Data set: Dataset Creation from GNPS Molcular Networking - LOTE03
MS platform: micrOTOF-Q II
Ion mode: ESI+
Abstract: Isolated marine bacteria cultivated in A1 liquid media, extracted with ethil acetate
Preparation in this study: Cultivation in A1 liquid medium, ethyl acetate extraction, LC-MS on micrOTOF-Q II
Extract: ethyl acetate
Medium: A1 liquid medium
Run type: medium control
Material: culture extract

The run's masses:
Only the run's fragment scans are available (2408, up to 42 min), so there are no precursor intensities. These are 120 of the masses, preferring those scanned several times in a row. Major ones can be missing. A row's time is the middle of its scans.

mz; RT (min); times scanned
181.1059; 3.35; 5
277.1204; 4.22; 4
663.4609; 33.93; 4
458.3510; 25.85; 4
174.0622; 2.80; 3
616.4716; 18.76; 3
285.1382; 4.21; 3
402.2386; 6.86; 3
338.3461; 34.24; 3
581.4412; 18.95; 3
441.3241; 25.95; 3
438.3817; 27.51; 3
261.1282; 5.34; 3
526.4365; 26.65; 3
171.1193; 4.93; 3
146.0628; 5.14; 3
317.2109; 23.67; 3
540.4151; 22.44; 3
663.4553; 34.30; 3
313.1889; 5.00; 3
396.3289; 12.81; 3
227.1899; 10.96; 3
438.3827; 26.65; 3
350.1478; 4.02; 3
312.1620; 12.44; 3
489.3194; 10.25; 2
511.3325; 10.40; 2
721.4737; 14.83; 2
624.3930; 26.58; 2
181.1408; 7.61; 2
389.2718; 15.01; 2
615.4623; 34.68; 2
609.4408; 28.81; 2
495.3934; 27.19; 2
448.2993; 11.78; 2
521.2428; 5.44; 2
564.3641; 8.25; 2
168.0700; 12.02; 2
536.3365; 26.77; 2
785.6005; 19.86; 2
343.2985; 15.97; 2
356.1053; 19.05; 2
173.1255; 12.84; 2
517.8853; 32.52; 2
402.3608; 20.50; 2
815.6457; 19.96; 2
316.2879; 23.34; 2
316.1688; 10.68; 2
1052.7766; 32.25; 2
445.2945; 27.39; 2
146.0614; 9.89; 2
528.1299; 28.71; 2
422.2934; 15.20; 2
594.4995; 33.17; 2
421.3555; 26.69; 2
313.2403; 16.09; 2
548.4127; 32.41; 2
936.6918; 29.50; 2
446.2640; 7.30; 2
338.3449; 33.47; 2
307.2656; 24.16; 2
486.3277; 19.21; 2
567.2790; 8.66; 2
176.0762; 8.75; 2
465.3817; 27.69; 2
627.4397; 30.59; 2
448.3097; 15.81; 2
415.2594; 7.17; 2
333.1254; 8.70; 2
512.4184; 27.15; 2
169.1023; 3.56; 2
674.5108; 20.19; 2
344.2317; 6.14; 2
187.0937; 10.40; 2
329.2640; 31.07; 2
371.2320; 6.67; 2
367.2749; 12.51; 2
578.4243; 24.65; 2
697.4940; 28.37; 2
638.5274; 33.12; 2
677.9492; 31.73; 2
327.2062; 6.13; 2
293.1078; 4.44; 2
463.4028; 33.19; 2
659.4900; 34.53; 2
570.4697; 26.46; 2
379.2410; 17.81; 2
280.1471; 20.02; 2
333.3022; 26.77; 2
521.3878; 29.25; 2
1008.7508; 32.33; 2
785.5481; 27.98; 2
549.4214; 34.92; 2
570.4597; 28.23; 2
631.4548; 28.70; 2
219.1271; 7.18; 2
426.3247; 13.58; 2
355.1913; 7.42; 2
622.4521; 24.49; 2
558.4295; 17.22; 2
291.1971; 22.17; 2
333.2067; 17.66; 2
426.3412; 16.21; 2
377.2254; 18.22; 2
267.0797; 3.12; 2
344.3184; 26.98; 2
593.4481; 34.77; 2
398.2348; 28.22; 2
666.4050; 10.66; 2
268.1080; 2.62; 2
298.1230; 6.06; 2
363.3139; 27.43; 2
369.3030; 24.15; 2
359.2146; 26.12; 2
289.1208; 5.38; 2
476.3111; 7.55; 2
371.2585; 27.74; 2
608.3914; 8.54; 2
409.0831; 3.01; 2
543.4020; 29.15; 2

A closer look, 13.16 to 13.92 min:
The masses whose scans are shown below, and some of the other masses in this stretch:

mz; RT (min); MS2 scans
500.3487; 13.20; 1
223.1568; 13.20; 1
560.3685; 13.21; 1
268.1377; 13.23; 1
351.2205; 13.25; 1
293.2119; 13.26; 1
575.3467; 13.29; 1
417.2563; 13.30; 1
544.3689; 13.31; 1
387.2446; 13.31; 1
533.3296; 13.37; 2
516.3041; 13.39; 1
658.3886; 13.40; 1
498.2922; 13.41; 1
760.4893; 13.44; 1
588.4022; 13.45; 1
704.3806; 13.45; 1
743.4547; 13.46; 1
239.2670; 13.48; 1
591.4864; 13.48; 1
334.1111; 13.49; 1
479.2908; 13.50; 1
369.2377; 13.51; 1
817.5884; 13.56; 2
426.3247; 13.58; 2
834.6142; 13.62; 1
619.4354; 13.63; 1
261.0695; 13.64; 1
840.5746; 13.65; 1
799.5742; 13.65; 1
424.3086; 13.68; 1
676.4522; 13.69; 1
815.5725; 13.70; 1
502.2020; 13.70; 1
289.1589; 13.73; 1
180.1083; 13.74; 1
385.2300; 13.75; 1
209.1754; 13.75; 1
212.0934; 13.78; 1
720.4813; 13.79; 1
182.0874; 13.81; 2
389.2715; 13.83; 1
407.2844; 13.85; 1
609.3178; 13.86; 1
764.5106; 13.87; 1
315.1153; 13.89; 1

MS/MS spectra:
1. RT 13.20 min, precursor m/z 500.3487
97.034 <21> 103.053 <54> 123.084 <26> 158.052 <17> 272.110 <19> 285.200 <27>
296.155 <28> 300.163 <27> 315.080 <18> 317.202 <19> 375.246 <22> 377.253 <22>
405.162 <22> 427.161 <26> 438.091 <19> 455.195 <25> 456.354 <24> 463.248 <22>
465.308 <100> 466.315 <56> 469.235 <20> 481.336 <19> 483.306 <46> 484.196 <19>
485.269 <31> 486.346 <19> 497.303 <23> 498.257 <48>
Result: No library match. No formula scored well. Neutral losses: H2O + NH3 to 465.308, CO2 to 456.354.

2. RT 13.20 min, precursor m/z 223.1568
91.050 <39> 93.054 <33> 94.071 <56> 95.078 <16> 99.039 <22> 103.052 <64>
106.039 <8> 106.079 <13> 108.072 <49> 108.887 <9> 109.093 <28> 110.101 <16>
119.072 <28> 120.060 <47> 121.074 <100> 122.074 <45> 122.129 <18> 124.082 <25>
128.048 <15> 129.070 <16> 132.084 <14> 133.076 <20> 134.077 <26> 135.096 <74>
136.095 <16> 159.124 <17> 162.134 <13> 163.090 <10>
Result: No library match. No formula scored well. Low-mass fragments fit 133.076 C8H9N2+.

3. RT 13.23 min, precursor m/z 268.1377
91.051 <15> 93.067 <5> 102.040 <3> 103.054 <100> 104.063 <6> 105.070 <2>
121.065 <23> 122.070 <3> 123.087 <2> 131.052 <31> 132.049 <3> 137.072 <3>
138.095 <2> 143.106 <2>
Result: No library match. Tentative formulas, best first: C14H22NO2S+, score 0.20. Low-mass fragments fit 103.054 C8H7+.

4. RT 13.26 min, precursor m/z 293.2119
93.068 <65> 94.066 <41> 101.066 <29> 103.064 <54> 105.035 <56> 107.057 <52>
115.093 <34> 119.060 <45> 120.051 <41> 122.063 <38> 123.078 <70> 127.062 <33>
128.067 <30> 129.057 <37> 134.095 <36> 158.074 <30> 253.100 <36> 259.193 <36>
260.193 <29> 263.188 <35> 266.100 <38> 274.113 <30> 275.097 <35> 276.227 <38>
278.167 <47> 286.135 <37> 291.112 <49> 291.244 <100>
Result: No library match. No formula scored well.

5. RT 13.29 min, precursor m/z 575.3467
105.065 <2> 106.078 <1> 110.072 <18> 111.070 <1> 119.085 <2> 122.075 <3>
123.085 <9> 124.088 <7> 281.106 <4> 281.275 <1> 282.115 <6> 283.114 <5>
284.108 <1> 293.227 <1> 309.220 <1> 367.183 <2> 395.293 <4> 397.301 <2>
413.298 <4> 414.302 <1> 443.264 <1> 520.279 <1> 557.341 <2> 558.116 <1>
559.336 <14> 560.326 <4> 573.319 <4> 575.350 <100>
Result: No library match. No formula scored well. Low-mass fragments fit 105.065 C3H9N2O2+.

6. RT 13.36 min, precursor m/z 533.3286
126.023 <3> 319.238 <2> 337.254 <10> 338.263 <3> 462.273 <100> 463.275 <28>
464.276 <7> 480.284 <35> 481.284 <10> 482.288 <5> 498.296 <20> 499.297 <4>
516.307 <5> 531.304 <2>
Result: Putatively Taurocholic acid (C26H45NO7S, [M+NH4]+): C12CC(O)C3(C)C(C(C)CCC(=O)NCCS(=O)(=O)O)CCC3C1C(O)CC1CC(O)CCC12C.
Annotated peaks: m/z 126.023 C2H8NO3S+

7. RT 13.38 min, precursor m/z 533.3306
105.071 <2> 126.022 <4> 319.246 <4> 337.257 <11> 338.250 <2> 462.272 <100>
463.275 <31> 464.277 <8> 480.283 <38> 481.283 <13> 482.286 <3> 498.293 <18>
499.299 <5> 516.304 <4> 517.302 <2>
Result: The ion is C26H49N2O7S+.

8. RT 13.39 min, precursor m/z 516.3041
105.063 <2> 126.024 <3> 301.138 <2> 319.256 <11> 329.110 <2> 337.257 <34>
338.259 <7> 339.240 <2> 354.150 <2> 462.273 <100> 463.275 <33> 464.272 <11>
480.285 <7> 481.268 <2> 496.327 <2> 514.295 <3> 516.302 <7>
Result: Comes out with scan 6, and together they fit one molecule, C26H45NO7S, as [M+NH4]+ there and [M+H]+ here. That would make the ion C26H46NO7S+.

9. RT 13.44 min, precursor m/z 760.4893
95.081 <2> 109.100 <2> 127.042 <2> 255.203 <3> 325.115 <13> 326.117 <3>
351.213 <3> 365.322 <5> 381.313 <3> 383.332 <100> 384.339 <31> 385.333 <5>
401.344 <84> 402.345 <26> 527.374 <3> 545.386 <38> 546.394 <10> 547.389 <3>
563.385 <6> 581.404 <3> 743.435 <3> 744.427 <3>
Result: C39H70NO13+; most likely C39H66O13 as [M+NH4]+. No structure assigned. Estimated probability 0.95.
Annotated peaks: m/z 325.115 C12H21O10+ | m/z 365.322 C27H41+ | m/z 383.332 C27H43O+ | m/z 384.339 C27H44O+• | m/z 385.333 C23H45O4+ | m/z 401.344 C27H45O2+ | m/z 546.394 C33H54O6+•

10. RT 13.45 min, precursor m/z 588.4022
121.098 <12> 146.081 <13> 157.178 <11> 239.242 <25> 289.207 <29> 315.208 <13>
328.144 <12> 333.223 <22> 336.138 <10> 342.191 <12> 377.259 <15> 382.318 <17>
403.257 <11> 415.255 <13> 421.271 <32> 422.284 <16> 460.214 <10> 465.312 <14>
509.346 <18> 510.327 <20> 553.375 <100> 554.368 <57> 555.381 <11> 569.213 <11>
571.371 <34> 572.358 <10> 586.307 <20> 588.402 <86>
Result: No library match. No formula scored well. Neutral losses: NH3 to 571.371. Low-mass fragments fit 146.081 C6H12NO3+.

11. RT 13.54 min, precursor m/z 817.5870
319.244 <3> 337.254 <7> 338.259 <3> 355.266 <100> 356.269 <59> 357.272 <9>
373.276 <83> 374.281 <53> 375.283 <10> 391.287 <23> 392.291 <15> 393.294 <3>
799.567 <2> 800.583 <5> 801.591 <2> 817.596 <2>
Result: Tentative composition C48H81O10+. Estimated probability 0.72.
Annotated peaks: m/z 337.254 C24H33O+ | m/z 355.266 C24H35O2+ | m/z 356.269 C24H36O2+• | m/z 373.276 C24H37O3+ | m/z 374.281 C24H38O3+• | m/z 391.287 C24H39O4+ | m/z 392.291 C24H40O4+•

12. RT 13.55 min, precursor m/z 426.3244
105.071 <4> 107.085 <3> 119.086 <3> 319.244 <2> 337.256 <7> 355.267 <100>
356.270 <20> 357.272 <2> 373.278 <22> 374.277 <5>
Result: Tentative composition C24H44NO5+. The call may need more than this one scan.

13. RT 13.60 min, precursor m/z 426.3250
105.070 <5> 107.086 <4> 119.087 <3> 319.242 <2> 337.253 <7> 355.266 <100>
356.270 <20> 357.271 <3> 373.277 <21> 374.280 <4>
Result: The ion is C24H44NO5+. Estimated probability 1.00. Class: Steroids and steroid derivatives.
Annotated peaks: m/z 105.070 C8H9+ | m/z 107.086 C8H11+ | m/z 337.253 C24H33O+ | m/z 355.266 C24H35O2+ | m/z 373.277 C24H37O3+

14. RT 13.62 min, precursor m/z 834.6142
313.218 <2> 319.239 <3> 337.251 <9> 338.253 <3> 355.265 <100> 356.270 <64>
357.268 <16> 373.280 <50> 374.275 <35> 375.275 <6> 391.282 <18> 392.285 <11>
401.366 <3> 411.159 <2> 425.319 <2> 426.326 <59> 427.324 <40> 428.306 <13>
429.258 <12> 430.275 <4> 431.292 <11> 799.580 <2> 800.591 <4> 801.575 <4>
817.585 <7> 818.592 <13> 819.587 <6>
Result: The ion is C48H84NO10+. Estimated probability 0.97.
Annotated peaks: m/z 337.251 C24H33O+ | m/z 355.265 C24H35O2+ | m/z 356.270 C24H36O2+• | m/z 373.280 C27H35N+• | m/z 375.275 C20H39O6+ | m/z 391.282 C24H39O4+ | m/z 426.326 C32H42+• | m/z 427.324 C31H41N+• | m/z 428.306 C31H40O+• | m/z 429.258 C33H33+ | m/z 817.585 C48H81O10+ | m/z 818.592 C48H82O10+•

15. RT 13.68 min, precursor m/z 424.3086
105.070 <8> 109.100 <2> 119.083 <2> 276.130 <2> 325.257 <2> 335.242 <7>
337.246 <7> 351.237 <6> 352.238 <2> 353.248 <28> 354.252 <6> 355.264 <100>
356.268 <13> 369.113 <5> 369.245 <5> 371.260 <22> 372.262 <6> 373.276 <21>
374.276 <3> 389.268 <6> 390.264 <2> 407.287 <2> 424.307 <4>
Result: The ion is C24H42NO5+.

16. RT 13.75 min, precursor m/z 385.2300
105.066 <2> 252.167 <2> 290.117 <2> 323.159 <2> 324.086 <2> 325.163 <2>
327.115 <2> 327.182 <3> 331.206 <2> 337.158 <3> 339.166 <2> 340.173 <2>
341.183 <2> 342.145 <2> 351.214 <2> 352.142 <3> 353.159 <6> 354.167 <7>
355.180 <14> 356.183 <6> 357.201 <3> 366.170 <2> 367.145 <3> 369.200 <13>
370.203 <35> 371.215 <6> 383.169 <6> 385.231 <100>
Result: C26H29N2O+; most likely C26H28N2O as [M+H]+. No structure assigned. Estimated probability 0.81.
Annotated peaks: m/z 331.206 C24H27O+ | m/z 355.180 C24H23N2O+ | m/z 370.203 C25H26N2O+• | m/z 371.215 C25H27N2O+ | m/z 385.231 C26H29N2O+ precursor

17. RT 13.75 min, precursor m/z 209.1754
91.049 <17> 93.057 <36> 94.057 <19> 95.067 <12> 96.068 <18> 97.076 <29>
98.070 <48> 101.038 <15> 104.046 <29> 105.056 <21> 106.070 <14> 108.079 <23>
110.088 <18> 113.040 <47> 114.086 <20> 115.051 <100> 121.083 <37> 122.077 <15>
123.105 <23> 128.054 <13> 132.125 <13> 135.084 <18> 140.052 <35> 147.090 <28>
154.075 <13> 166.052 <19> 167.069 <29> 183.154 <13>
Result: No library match. No formula scored well. Low-mass fragments fit 97.076 C5H9N2+.

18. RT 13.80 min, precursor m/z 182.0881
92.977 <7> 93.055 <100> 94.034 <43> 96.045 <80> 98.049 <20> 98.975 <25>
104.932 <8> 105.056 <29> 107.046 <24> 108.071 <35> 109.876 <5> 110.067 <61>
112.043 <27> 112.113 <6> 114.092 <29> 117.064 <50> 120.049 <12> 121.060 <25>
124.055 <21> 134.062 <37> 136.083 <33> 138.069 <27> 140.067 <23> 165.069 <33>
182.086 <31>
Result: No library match. No formula scored well.

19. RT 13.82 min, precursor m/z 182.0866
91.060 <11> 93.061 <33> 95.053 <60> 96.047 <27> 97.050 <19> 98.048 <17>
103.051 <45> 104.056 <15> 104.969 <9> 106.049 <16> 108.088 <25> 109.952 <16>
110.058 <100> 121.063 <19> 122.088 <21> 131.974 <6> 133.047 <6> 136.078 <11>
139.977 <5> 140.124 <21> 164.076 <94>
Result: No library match. No formula scored well.

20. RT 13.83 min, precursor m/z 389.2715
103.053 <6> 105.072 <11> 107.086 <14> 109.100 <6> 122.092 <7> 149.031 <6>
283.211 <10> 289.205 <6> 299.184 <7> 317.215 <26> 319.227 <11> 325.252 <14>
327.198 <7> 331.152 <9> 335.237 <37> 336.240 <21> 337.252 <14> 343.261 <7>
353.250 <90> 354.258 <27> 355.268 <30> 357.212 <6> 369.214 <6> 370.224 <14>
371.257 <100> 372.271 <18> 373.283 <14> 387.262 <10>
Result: C24H37O4+; most likely C24H36O4 as [M+H]+. No structure assigned. Estimated probability 0.77.
Annotated peaks: m/z 103.053 C8H7+ | m/z 107.086 C8H11+ | m/z 319.227 C20H31O3+ | m/z 325.252 C23H33O+ | m/z 327.198 C21H27O3+ | m/z 335.237 C24H31O+ | m/z 343.261 C23H35O2+ | m/z 353.250 C24H33O2+ | m/z 354.258 C24H34O2+• | m/z 371.257 C24H35O3+
Candidates for C24H36O4 [M+H]+, with the chance of each: 18% 3,12-Diketocholanic acid, CC(CCC(=O)O)C1CCC2C3CCC4CC(=O)CCC4(C)C3CC(=O)C12C | 7% 3beta-Hydroxy-11-oxo-5beta-chol-8-en-24-oic Acid, CC(CCC(=O)O)C1CCC2C3=C(C(=O)CC21C)C1(C)CCC(O)CC1CC3 | 4% 7alpha-hydroxy-3-oxochol-4-en-24-oate, CC(CCC(=O)O)C1CCC2C3C(O)CC4=CC(=O)CCC4(C)C3CCC12C | 71% not listed

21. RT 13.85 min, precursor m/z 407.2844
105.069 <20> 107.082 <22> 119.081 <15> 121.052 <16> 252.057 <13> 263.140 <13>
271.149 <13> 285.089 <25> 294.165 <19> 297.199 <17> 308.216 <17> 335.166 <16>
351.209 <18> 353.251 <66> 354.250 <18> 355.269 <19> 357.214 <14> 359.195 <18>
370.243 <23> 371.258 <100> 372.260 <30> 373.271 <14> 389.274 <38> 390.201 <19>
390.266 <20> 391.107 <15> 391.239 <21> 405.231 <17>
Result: C24H39O5+; most likely C24H38O5 as [M+H]+. No structure assigned. Much of the strong signal is not assigned to this ion.

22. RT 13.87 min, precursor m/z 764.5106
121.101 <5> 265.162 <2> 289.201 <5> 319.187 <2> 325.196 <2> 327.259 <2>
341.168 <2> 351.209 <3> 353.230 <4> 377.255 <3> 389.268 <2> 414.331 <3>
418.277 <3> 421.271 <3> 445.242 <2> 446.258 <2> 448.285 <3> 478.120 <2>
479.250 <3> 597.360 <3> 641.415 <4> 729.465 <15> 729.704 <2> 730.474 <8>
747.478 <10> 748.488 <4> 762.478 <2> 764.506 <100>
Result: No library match. No formula scored well. Neutral losses: NH3 to 747.478, H2O + NH3 to 729.465. Low-mass fragments fit 121.101 C9H13+.

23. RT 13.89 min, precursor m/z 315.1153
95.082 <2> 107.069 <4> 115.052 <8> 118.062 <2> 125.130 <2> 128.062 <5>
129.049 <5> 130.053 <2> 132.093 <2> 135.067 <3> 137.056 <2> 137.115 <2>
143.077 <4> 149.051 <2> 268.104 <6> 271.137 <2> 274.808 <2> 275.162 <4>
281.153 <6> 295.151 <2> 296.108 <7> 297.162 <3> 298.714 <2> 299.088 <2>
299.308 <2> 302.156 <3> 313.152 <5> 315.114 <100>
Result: Tentative composition C20H15N2O2+.

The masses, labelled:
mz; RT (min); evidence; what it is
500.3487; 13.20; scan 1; unassigned
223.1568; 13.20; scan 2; unassigned
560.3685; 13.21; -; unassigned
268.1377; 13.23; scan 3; unassigned
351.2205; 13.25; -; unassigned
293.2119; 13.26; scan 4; unassigned
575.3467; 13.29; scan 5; unassigned
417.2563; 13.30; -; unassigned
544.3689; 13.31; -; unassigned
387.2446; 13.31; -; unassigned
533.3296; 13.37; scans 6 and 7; putatively Taurocholic acid, C26H45NO7S [M+NH4]+
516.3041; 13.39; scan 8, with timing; probably [M+H]+ of the molecule that gives 533.3296 (putatively Taurocholic acid)
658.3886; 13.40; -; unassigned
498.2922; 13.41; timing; probably [M+H-H2O]+ of the molecule that gives 533.3296 (putatively Taurocholic acid)
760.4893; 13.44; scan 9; probably C39H66O13 [M+NH4]+
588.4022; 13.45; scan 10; unassigned
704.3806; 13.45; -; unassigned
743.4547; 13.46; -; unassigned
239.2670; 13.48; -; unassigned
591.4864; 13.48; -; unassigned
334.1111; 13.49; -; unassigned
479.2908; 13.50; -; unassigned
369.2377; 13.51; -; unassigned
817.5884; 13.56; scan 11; tentatively C48H81O10+
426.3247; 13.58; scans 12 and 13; tentatively C24H44NO5+
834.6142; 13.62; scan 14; C48H84NO10+
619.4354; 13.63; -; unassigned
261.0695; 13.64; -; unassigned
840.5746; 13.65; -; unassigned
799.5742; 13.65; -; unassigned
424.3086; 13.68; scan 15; probably C24H42NO5+
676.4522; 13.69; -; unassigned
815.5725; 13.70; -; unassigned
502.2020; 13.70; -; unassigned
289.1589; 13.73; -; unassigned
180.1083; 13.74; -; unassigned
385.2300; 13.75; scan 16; probably C26H28N2O [M+H]+
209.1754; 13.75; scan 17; unassigned
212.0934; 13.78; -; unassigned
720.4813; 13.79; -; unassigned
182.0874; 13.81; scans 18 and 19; unassigned
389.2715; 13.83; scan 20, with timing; probably [M+H-H2O]+ of the molecule that gives 407.2844 (C24H38O5)
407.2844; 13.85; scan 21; probably C24H38O5 [M+H]+ (the spectrum may be mixed)
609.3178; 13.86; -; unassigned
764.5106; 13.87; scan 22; unassigned
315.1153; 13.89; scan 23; tentatively C20H15N2O2+

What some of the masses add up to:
- At 13.37 min, 3 masses probably come from one molecule, putatively Taurocholic acid (C26H45NO7S): 533.3296 [M+NH4]+, 516.3041 [M+H]+ and 498.2922 [M+H-H2O]+.
- At 13.85 min, 2 masses probably come from one molecule, C24H38O5: 407.2844 [M+H]+ and 389.2715 [M+H-H2O]+.